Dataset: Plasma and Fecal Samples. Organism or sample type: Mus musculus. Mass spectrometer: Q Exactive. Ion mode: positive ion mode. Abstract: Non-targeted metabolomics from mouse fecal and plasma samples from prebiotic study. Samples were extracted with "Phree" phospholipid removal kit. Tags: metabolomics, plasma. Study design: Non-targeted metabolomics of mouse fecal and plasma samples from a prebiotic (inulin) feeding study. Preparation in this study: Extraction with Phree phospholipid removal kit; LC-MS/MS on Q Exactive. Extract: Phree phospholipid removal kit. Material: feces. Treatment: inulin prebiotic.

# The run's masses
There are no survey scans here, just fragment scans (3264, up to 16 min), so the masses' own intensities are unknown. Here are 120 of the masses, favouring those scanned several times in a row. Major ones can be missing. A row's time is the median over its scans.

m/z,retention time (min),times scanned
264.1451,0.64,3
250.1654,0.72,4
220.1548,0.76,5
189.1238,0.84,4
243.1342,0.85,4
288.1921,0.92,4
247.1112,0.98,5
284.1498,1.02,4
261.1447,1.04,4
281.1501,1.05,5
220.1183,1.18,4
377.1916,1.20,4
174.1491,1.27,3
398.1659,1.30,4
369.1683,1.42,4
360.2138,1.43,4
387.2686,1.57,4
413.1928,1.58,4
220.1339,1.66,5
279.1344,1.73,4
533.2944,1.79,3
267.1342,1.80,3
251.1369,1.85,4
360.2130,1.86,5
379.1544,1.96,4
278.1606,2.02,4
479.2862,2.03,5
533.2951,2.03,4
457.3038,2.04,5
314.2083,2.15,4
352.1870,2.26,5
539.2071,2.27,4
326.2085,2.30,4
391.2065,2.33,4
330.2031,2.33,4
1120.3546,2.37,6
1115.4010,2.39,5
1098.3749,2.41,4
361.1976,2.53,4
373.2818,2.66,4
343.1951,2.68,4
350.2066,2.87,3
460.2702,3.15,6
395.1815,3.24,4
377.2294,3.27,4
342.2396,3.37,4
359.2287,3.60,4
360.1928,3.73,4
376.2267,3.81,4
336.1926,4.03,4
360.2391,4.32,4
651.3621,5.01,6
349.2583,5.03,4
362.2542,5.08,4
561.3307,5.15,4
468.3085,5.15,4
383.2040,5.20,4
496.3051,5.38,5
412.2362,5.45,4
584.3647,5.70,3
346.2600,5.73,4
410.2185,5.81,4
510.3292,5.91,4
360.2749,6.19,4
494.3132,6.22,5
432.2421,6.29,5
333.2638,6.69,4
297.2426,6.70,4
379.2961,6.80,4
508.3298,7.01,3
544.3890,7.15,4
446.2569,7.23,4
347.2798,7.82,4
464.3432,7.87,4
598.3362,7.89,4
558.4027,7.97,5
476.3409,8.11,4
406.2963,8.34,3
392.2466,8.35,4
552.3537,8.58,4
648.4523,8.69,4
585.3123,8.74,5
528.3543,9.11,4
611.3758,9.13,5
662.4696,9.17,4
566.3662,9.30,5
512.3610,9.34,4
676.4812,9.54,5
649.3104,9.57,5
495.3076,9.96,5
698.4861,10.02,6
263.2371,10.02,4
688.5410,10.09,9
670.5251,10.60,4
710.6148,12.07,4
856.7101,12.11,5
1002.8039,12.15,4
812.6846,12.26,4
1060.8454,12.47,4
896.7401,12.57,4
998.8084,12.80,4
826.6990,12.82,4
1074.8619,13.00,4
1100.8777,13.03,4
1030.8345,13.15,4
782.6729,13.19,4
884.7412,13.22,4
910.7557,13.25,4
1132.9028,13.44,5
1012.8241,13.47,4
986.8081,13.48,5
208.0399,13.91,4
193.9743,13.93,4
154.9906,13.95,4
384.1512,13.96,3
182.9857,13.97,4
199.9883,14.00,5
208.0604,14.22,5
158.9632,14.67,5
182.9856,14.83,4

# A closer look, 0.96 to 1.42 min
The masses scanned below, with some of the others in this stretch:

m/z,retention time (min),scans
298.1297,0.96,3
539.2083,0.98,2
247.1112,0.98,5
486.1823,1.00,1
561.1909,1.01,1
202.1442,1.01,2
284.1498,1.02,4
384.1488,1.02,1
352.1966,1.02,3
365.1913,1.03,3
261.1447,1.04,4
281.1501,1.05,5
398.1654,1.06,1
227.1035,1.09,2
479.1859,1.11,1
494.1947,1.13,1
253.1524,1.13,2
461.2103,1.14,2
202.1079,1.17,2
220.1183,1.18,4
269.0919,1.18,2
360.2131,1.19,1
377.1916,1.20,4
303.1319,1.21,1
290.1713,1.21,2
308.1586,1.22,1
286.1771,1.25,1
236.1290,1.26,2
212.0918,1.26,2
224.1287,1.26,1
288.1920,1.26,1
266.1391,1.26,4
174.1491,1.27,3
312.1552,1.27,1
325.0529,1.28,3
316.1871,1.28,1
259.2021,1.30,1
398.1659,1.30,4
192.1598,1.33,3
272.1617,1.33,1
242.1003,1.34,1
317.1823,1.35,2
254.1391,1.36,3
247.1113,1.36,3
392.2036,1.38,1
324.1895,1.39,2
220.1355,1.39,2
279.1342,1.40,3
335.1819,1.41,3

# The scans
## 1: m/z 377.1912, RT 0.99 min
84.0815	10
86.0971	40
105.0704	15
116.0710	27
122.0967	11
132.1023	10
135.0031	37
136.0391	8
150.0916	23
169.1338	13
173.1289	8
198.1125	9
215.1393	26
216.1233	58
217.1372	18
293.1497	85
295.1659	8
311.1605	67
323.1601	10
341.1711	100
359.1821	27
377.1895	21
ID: Ion formula probably C16H29N2O8+.
Assigned peaks: 84.0815 = C5H10N+; 86.0971 = C5H12N+; 105.0704 = C8H9+; 116.0710 = C5H10NO2+; 122.0967 = C8H12N+; 132.1023 = C6H14NO2+; 135.0031 = C2H3N2O5+; 136.0391 = C7H6NO2+; 150.0916 = C9H12NO+; 169.1338 = C9H17N2O+; 173.1289 = C8H17N2O2+; 198.1125 = C10H16NO3+; 215.1393 = C10H19N2O3+; 216.1233 = C10H18NO4+; 293.1497 = C15H21N2O4+; 295.1659 = C15H23N2O4+; 311.1605 = C15H23N2O5+; 323.1601 = C16H23N2O5+ (loss of 3 H2O); 341.1711 = C16H25N2O6+ (loss of 2 H2O); 359.1821 = C16H27N2O7+ (loss of H2O); 377.1895 = precursor

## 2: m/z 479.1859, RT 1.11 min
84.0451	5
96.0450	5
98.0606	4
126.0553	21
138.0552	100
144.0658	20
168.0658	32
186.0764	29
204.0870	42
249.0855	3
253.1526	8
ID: Likely (NAG)(NAM)-None, CC(=O)NC1C(OC2C(CO)OC(O)C(NC(C)=O)C2OC(C)C(=O)O)OC(CO)C(O)C1O or a close isomer (C19H32N2O13, [M+H-H2O]+). Class: Organooxygen compounds.
Assigned peaks: 84.0451 = C4H6NO+; 96.0450 = C5H6NO+; 98.0606 = C5H8NO+; 126.0553 = C6H8NO2+; 138.0552 = C7H8NO2+; 144.0658 = C6H10NO3+; 168.0658 = C8H10NO3+; 186.0764 = C8H12NO4+; 204.0870 = C8H14NO5+
Possible structures (probability): (NAG)(NAM)-None, CC(=O)NC1C(OC2C(CO)OC(O)C(NC(C)=O)C2OC(C)C(=O)O)OC(CO)C(O)C1O as [M+H-H2O]+, p=0.43; (NAG)(anNAM)-None, CC(=O)NC1C(OC2C3COC(O3)C(NC(C)=O)C2OC(C)C(=O)O)OC(CO)C(O)C1O as [M+H]+, p=0.07; beta-MurNAc-(1->4)-GlcpNAc, CC(=O)NC1C(O)OC(CO)C(OC2OC(CO)C(O)C(OC(C)C(=O)O)C2NC(C)=O)C1O as [M+H-H2O]+, p=0.07; CC(=O)NC1C(OC(=O)C(C)OC2C(O)C(CO)OC(O)C2NC(C)=O)OC(CO)C(O)C1O as [M+H-H2O]+, p=0.03; something else, p=0.40

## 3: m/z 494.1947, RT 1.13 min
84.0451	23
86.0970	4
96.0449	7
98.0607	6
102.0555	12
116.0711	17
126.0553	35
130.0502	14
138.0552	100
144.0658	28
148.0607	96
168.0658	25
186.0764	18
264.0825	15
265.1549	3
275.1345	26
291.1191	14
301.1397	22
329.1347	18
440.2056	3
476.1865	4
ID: Low-mass fragments fit 144.0658 C6H10NO3+, 130.0502 C5H8NO3+, 116.0711 C5H10NO2+, 102.0555 C4H8NO2+, 98.0607 C5H8NO+, 96.0449 C5H6NO+, 84.0451 C4H6NO+. Ranked ion formulas (unconfirmed): C17H33N3NaO12+ 0.14; C23H32N3O7S+ 0.10. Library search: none.

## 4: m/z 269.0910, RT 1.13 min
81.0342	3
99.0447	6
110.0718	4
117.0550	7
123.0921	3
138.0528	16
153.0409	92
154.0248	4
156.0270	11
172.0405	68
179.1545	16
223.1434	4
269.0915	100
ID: Low-mass fragments fit 117.0550 C5H9O3+, 99.0447 C5H7O2+. Formula: undetermined. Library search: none.

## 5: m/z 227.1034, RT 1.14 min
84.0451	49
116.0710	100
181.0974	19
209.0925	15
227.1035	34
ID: C10H15N2O4+; most likely C10H14N2O4 as [M+H]+. No structure assigned. Class: Carboxylic acids and derivatives.
Assigned peaks: 84.0451 = C4H6NO+; 116.0710 = C5H10NO2+; 181.0974 = C9H13N2O2+ (loss of CH2O2); 209.0925 = C10H13N2O3+ (loss of H2O); 227.1035 = precursor
Possible structures for C10H14N2O4 [M+H]+ (probability): PyroGlu-Pro, O=C1CCC(C(=O)N2CCCC2C(=O)O)N1, p=0.30; CC1=NC(C(=O)N2CCCC2C(=O)O)CO1, p=0.05; Cyclo(Pro-Glu), O=C(O)CCC1NC(=O)C2CCCN2C1=O, p=0.03; something else, p=0.62

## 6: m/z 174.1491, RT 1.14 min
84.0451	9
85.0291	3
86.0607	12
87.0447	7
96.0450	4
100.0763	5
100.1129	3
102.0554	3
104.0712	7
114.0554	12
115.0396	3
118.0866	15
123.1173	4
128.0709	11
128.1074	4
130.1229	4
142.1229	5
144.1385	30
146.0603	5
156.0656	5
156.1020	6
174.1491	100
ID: C9H20NO2+; most likely C9H19NO2 as [M+H]+. No structure assigned.
Assigned peaks: 84.0451 = C4H6NO+; 85.0291 = C4H5O2+; 86.0607 = C4H8NO+ (loss of C5H12O); 87.0447 = C4H7O2+ (loss of C5H13N); 100.0763 = C5H10NO+ (loss of C4H10O); 100.1129 = C6H14N+ (loss of C3H6O2); 102.0554 = C4H8NO2+ (loss of C5H12); 104.0712 = C4H10NO2+ (loss of C5H10); 118.0866 = C5H12NO2+ (loss of C4H8); 128.1074 = C7H14NO+ (loss of C2H6O); 130.1229 = C7H16NO+ (loss of C2H4O); 142.1229 = C8H16NO+ (loss of CH4O); 144.1385 = C8H18NO+ (loss of CH2O); 174.1491 = precursor

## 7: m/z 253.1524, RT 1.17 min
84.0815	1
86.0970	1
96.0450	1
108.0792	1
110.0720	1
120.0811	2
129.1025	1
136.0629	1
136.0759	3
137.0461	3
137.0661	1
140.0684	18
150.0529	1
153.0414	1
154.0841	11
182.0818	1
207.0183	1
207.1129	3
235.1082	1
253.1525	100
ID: C11H22N2NaO3+; most likely C11H22N2O3 as [M+Na]+. No structure assigned. Class: Carboxylic acids and derivatives.
Assigned peaks: 84.0815 = C5H10N+; 86.0970 = C5H12N+; 96.0450 = C5H6NO+; 120.0811 = C8H10N+; 136.0759 = C8H10NO+; 140.0684 = C5H11NNaO2+; 154.0841 = C6H13NNaO2+ (loss of C5H9NO); 253.1525 = precursor

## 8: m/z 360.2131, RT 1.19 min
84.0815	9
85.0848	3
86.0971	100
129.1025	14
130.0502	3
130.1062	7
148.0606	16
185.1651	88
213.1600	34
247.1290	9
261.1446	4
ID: C16H30N3O6+; most likely C16H29N3O6 as [M+H]+. No structure assigned. Class: Polypeptides.
Assigned peaks: 84.0815 = C5H10N+; 86.0971 = C5H12N+; 129.1025 = C6H13N2O+; 148.0606 = C5H10NO4+; 185.1651 = C10H21N2O+; 213.1600 = C11H21N2O2+; 247.1290 = C10H19N2O5+; 261.1446 = C11H21N2O5+ (loss of C5H9NO)
Possible structures for C16H29N3O6 [M+H]+ (probability): Leu-Val-Glu, CC(C)CC(N)C(=O)NC(C(=O)NC(CCC(=O)O)C(=O)O)C(C)C, p=0.18; Ile-Val-Glu, CCC(C)C(N)C(=O)NC(C(=O)NC(CCC(=O)O)C(=O)O)C(C)C, p=0.09; Val-Leu-Glu, CC(C)CC(NC(=O)C(N)C(C)C)C(=O)NC(CCC(=O)O)C(=O)O, p=0.04; something else, p=0.69

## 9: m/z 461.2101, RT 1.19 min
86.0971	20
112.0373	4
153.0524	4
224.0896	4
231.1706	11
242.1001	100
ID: The ion is C18H34N2NaO10+.
Assigned peaks: 86.0971 = C5H12N+; 224.0896 = C9H15NNaO4+; 231.1706 = C11H23N2O3+; 242.1001 = C9H17NNaO5+

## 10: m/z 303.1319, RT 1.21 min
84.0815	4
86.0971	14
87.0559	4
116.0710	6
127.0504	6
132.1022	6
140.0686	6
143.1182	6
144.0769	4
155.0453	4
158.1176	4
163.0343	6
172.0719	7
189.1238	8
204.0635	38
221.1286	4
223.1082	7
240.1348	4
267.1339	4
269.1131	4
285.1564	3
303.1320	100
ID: Ion formula probably C14H20N2NaO4+.
Assigned peaks: 84.0815 = C5H10N+; 86.0971 = C5H12N+; 87.0559 = C3H7N2O+; 116.0710 = C5H10NO2+; 127.0504 = C5H7N2O2+; 132.1022 = C6H14NO2+; 140.0686 = C5H11NNaO2+; 143.1182 = C7H15N2O+; 155.0453 = C6H7N2O3+; 158.1176 = C8H16NO2+; 189.1238 = C8H17N2O3+; 204.0635 = C9H11NNaO3+ (loss of C5H9NO); 221.1286 = C12H17N2O2+ (loss of C2H3NaO2); 223.1082 = C11H15N2O3+ (loss of C3H5NaO); 303.1320 = precursor

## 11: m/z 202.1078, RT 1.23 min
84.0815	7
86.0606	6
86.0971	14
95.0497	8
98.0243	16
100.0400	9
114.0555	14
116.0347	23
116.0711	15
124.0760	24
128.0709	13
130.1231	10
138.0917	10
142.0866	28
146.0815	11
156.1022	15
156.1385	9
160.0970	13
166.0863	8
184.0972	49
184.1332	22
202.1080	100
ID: The ion is C9H16NO4+. A better scan would help confirm this.
Assigned peaks: 84.0815 = C5H10N+; 86.0606 = C4H8NO+; 86.0971 = C5H12N+; 95.0497 = C6H7O+; 98.0243 = C4H4NO2+; 100.0400 = C4H6NO2+; 114.0555 = C5H8NO2+ (loss of C4H8O2); 116.0347 = C4H6NO3+ (loss of C5H10O); 116.0711 = C5H10NO2+ (loss of C4H6O2); 124.0760 = C7H10NO+ (loss of C2H6O3); 128.0709 = C6H10NO2+ (loss of C3H6O2); 130.1231 = C7H16NO+ (loss of C2O3); 138.0917 = C8H12NO+ (loss of CH2O2 + H2O); 142.0866 = C7H12NO2+ (loss of C2H4O2); 146.0815 = C6H12NO3+ (loss of C3H4O); 156.1022 = C8H14NO2+ (loss of CH2O2); 160.0970 = C7H14NO3+ (loss of C2H2O); 166.0863 = C9H12NO2+ (loss of 2 H2O); 184.0972 = C9H14NO3+ (loss of H2O); 202.1080 = precursor

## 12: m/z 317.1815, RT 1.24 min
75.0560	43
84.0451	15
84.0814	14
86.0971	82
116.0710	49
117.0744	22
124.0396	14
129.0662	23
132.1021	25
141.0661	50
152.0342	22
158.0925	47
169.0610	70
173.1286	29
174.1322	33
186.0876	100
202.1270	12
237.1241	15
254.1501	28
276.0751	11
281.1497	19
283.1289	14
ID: C13H25N4O5+; most likely C13H24N4O5 as [M+H]+. No structure assigned.
Assigned peaks: 75.0560 = C2H7N2O+; 84.0451 = C4H6NO+; 84.0814 = C5H10N+; 86.0971 = C5H12N+; 116.0710 = C5H10NO2+; 124.0396 = C6H6NO2+; 129.0662 = C5H9N2O2+; 132.1021 = C6H14NO2+; 141.0661 = C6H9N2O2+; 152.0342 = C7H6NO3+; 158.0925 = C6H12N3O2+; 169.0610 = C7H9N2O3+; 173.1286 = C8H17N2O2+; 186.0876 = C7H12N3O3+; 237.1241 = C12H17N2O3+; 254.1501 = C12H20N3O3+ (loss of CH5NO2)

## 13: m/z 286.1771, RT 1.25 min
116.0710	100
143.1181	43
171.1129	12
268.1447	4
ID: C13H24N3O4+; most likely C13H23N3O4 as [M+H]+. No structure assigned.
Assigned peaks: 116.0710 = C5H10NO2+; 143.1181 = C7H15N2O+; 171.1129 = C8H15N2O2+
Possible structures for C13H23N3O4 [M+H]+ (probability): Ala-Val-Pro, CC(N)C(=O)NC(C(=O)N1CCCC1C(=O)O)C(C)C, p=0.27; something else, p=0.73

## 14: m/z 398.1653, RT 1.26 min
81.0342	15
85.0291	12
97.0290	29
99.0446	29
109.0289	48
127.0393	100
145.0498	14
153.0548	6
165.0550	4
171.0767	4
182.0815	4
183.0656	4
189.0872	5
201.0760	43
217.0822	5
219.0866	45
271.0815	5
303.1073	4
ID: C15H28NO11+; most likely C15H24O11 as [M+NH4]+. No structure assigned.
Assigned peaks: 81.0342 = C5H5O+; 85.0291 = C4H5O2+; 97.0290 = C5H5O2+; 99.0446 = C5H7O2+; 109.0289 = C6H5O2+; 127.0393 = C6H7O3+; 145.0498 = C6H9O4+; 153.0548 = C8H9O3+; 201.0760 = C9H13O5+; 219.0866 = C9H15O6+; 271.0815 = C12H15O7+; 303.1073 = C13H19O8+

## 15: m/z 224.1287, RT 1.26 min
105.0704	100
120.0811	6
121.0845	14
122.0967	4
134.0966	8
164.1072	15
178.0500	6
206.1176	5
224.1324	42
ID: The ion is C12H18NO3+.
Assigned peaks: 105.0704 = C8H9+; 120.0811 = C8H10N+; 122.0967 = C8H12N+; 134.0966 = C9H12N+ (loss of C3H6O3); 164.1072 = C10H14NO+ (loss of C2H4O2); 206.1176 = C12H16NO2+ (loss of H2O)

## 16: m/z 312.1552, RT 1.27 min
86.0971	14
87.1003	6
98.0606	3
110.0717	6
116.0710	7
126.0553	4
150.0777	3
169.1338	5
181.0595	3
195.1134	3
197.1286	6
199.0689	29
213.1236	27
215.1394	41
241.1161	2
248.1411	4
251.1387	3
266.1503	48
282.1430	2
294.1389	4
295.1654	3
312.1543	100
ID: Ion formula probably C12H23N3NaO5+. Another ion of the same compound would help confirm this.
Assigned peaks: 86.0971 = C5H12N+; 98.0606 = C5H8NO+; 110.0717 = C5H8N3+; 116.0710 = C5H10NO2+; 126.0553 = C6H8NO2+; 169.1338 = C9H17N2O+; 181.0595 = C6H10N2NaO3+; 195.1134 = C10H15N2O2+; 197.1286 = C10H17N2O2+; 199.0689 = C6H12N2NaO4+; 213.1236 = C10H17N2O3+ (loss of C2H6NNaO2); 215.1394 = C10H19N2O3+ (loss of C2H4NNaO2); 241.1161 = C9H18N2NaO4+ (loss of C3H5NO); 251.1387 = C11H20N2NaO3+ (loss of CH3NO2); 282.1430 = C11H21N3NaO4+ (loss of CH2O); 312.1543 = precursor

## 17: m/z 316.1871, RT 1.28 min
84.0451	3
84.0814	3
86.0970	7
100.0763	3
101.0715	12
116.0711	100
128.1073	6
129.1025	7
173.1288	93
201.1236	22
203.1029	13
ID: C14H26N3O5+; most likely C14H25N3O5 as [M+H]+. No structure assigned. Class: Carboxylic acids and derivatives.
Assigned peaks: 86.0970 = C5H12N+; 101.0715 = C4H9N2O+; 116.0711 = C5H10NO2+; 128.1073 = C7H14NO+; 129.1025 = C6H13N2O+; 173.1288 = C8H17N2O2+; 201.1236 = C9H17N2O3+; 203.1029 = C8H15N2O4+
Possible structures for C14H25N3O5 [M+H]+ (probability): Thr-Val-Pro, CC(C)C(NC(=O)C(N)C(C)O)C(=O)N1CCCC1C(=O)O, p=0.29; Val-Thr-Pro, CC(C)C(N)C(=O)NC(C(=O)N1CCCC1C(=O)O)C(C)O, p=0.05; Leu-Ser-Pro, CC(C)CC(N)C(=O)NC(CO)C(=O)N1CCCC1C(=O)O, p=0.04; Ser-Leu-Pro, CC(C)CC(NC(=O)C(N)CO)C(=O)N1CCCC1C(=O)O, p=0.04; something else, p=0.58

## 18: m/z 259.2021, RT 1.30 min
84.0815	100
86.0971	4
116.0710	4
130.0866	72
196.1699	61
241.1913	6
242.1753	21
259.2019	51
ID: C13H27N2O3+; most likely C13H26N2O3 as [M+H]+. No structure assigned. Class: Carboxylic acids and derivatives.
Assigned peaks: 84.0815 = C5H10N+; 86.0971 = C5H12N+; 116.0710 = C5H10NO2+; 130.0866 = C6H12NO2+; 196.1699 = C12H22NO+ (loss of CH5NO2); 241.1913 = C13H25N2O2+ (loss of H2O); 242.1753 = C13H24NO3+ (loss of NH3); 259.2019 = precursor

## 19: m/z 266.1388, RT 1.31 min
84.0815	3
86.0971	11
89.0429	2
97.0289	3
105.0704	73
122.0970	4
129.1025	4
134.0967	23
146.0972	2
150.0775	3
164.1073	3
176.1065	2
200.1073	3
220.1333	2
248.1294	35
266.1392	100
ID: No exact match. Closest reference: a known compound, O=C(O)C(O)C(O)C(O)C(O)CNCCc1ccccc1 ([M+H]+ 300.1442), shifted by -34.0055 (-H2O2). Likely C14H19NO4, observed as [M+H]+. Treat the relationship as a lead only.
Assigned peaks: 105.0704 = C8H9+; 122.0970 = C8H12N+; 134.0967 = C9H12N+; 164.1073 = C10H14NO+; 220.1333 = C13H18NO2+ (loss of CH2O2); 248.1294 = C14H18NO3+ (loss of H2O); 266.1392 = precursor

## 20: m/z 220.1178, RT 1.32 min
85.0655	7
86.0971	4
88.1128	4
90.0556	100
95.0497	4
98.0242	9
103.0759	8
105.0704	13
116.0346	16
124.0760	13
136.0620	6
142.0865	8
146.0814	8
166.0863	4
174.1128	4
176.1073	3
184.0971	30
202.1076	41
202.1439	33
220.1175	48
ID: [M+H]+ of C9H17NO5, probably pantothenic acid, CC(C)(CO)C(O)C(=O)NCCC(=O)O.
Assigned peaks: 85.0655 = C5H9O+; 88.1128 = C5H14N+; 90.0556 = C3H8NO2+; 95.0497 = C6H7O+; 98.0242 = C4H4NO2+; 103.0759 = C5H11O2+ (piece *C(O)C(C)(C)CO); 105.0704 = C8H9+; 116.0346 = C4H6NO3+ (piece *C(=O)NCCC(=O)O); 124.0760 = C7H10NO+; 142.0865 = C7H12NO2+ (loss of C2H6O3); 146.0814 = C6H12NO3+ (piece *NC(=O)C(O)C(C)(C)CO); 184.0971 = C9H14NO3+ (loss of 2 H2O); 202.1076 = C9H16NO4+ (loss of H2O); 220.1175 = precursor
Possible structures for C9H17NO5 [M+H]+ (probability): pantothenic acid, CC(C)(CO)C(O)C(=O)NCCC(=O)O, p=0.85; something else, p=0.15

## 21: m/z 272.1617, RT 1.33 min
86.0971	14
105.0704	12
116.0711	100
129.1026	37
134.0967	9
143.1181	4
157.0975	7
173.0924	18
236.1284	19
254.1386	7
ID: Ion formula probably C12H22N3O4+.
Assigned peaks: 86.0971 = C5H12N+; 105.0704 = C8H9+; 116.0711 = C5H10NO2+; 129.1026 = C6H13N2O+; 134.0967 = C9H12N+; 143.1181 = C7H15N2O+; 157.0975 = C7H13N2O2+; 173.0924 = C7H13N2O3+ (loss of C5H9NO)

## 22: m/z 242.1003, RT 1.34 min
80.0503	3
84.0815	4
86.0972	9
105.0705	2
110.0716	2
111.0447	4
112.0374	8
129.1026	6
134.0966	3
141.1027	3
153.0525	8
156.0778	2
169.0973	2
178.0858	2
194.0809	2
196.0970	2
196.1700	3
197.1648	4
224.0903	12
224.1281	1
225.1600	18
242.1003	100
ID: The ion is C9H17NNaO5+.
Assigned peaks: 80.0503 = C5H6N+; 84.0815 = C5H10N+; 86.0972 = C5H12N+; 105.0705 = C8H9+; 111.0447 = C6H7O2+; 112.0374 = C3H7NNaO2+; 153.0525 = C6H10NaO3+ (loss of C3H7NO2); 224.0903 = C9H15NNaO4+ (loss of H2O); 242.1003 = precursor

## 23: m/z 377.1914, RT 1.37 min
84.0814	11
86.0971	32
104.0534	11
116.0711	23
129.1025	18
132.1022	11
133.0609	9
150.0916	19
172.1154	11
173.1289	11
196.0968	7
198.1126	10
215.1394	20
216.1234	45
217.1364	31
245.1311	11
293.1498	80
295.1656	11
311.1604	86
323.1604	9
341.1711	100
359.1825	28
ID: Ion formula probably C16H29N2O8+.
Assigned peaks: 84.0814 = C5H10N+; 86.0971 = C5H12N+; 116.0711 = C5H10NO2+; 129.1025 = C6H13N2O+; 132.1022 = C6H14NO2+; 133.0609 = C4H9N2O3+; 150.0916 = C9H12NO+; 173.1289 = C8H17N2O2+; 196.0968 = C10H14NO3+; 198.1126 = C10H16NO3+; 215.1394 = C10H19N2O3+; 216.1234 = C10H18NO4+; 293.1498 = C15H21N2O4+; 295.1656 = C15H23N2O4+; 311.1604 = C15H23N2O5+; 323.1604 = C16H23N2O5+ (loss of 3 H2O); 341.1711 = C16H25N2O6+ (loss of 2 H2O); 359.1825 = C16H27N2O7+ (loss of H2O)

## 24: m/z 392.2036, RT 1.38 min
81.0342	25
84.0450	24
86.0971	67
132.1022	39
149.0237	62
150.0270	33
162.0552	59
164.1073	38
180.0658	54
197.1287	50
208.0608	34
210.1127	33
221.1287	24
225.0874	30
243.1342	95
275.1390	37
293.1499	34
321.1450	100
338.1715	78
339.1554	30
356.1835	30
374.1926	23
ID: Mass differences fit H2O to 374.1926, 2 H2O to 356.1835, 3 H2O to 338.1715. Ranked ion formulas (unconfirmed): C16H30N3O8+ 0.57. If right, neutral C16H29N3O8, [M+H]+. Under C16H30N3O8+: assigned product ions: 374.1926 C16H28N3O7+, 356.1835 C16H26N3O6+, 339.1554 C16H23N2O6+, 338.1715 C16H24N3O5+, 321.1450 C16H21N2O5+, 293.1499 C15H21N2O4+, 275.1390 C15H19N2O3+, 243.1342 C11H19N2O4+, 210.1127 C11H16NO3+, 208.0608 C10H10NO4+, 197.1287 C10H17N2O2+, 180.0658 C9H10NO3+, 164.1073 C10H14NO+, 162.0552 C9H8NO2+, 149.0237 C8H5O3+, 132.1022 C6H14NO2+, 86.0971 C5H12N+, 84.0450 C4H6NO+, 81.0342 C5H5O+. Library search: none.

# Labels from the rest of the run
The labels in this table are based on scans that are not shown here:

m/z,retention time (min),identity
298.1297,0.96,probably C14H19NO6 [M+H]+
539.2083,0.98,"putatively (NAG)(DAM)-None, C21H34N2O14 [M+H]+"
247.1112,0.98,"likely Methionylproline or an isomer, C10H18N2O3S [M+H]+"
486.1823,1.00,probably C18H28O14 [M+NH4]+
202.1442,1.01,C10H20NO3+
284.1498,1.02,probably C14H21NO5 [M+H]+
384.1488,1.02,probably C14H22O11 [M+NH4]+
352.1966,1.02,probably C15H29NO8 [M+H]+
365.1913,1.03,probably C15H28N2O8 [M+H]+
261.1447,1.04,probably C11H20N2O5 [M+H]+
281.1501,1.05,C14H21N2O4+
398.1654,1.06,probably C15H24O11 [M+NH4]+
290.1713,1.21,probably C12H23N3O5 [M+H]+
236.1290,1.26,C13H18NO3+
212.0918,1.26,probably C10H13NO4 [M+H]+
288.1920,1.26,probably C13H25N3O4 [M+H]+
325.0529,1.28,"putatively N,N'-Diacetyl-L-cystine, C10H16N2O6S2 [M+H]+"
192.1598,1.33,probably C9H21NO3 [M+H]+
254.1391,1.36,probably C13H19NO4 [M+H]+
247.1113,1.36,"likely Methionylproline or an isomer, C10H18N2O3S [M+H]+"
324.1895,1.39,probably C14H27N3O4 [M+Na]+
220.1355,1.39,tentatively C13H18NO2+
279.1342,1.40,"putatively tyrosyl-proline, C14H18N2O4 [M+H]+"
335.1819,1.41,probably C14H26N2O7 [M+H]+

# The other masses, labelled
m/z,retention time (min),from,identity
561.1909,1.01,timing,probably [M+Na]+ of the molecule that gives 539.2083 (putatively (NAG)(DAM)-None)
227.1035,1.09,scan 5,probably C10H14N2O4 [M+H]+
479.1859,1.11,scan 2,"likely (NAG)(NAM)-None or an isomer, C19H32N2O13 [M+H-H2O]+"
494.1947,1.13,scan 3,no label
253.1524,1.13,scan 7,probably C11H22N2O3 [M+Na]+
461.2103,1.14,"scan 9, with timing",probably [2M+Na]+ of the molecule that gives 220.1183 (likely pantothenic acid)
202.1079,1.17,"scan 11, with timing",probably [M+H-H2O]+ of the molecule that gives 220.1183 (likely pantothenic acid)
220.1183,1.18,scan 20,"likely pantothenic acid, C9H17NO5 [M+H]+"
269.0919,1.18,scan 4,no label
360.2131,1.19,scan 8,probably C16H29N3O6 [M+H]+
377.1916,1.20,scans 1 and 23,tentatively C16H29N2O8+
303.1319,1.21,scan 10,tentatively C14H20N2NaO4+
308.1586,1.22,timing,probably [M+Na]+ of the molecule that gives 286.1771 (C13H23N3O4)
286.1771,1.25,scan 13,probably C13H23N3O4 [M+H]+
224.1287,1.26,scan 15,C12H18NO3+
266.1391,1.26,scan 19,probably C14H19NO4 [M+H]+
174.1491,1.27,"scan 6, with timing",probably [M+H-H2O]+ of the molecule that gives 192.1598 (C9H21NO3)
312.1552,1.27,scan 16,tentatively C12H23N3NaO5+
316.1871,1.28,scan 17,probably C14H25N3O5 [M+H]+
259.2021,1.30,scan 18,probably C13H26N2O3 [M+H]+
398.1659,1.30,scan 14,probably C15H24O11 [M+NH4]+
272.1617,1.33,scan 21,tentatively C12H22N3O4+
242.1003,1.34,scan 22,C9H17NNaO5+
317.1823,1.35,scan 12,probably C13H24N4O5 [M+H]+
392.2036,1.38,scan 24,no label

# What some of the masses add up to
- At 0.98 min, 2 masses probably come from one molecule, putatively (NAG)(DAM)-None (C21H34N2O14): 539.2083 [M+H]+ and 561.1909 [M+Na]+.
- At 1.18 min, 3 masses probably come from one molecule, likely pantothenic acid (C9H17NO5): 220.1183 [M+H]+, 202.1079 [M+H-H2O]+ and 461.2103 [2M+Na]+.
- At 1.25 min, 2 masses probably come from one molecule, C13H23N3O4: 286.1771 [M+H]+ and 308.1586 [M+Na]+.
- At 1.33 min, 2 masses probably come from one molecule, C9H21NO3: 192.1598 [M+H]+ and 174.1491 [M+H-H2O]+.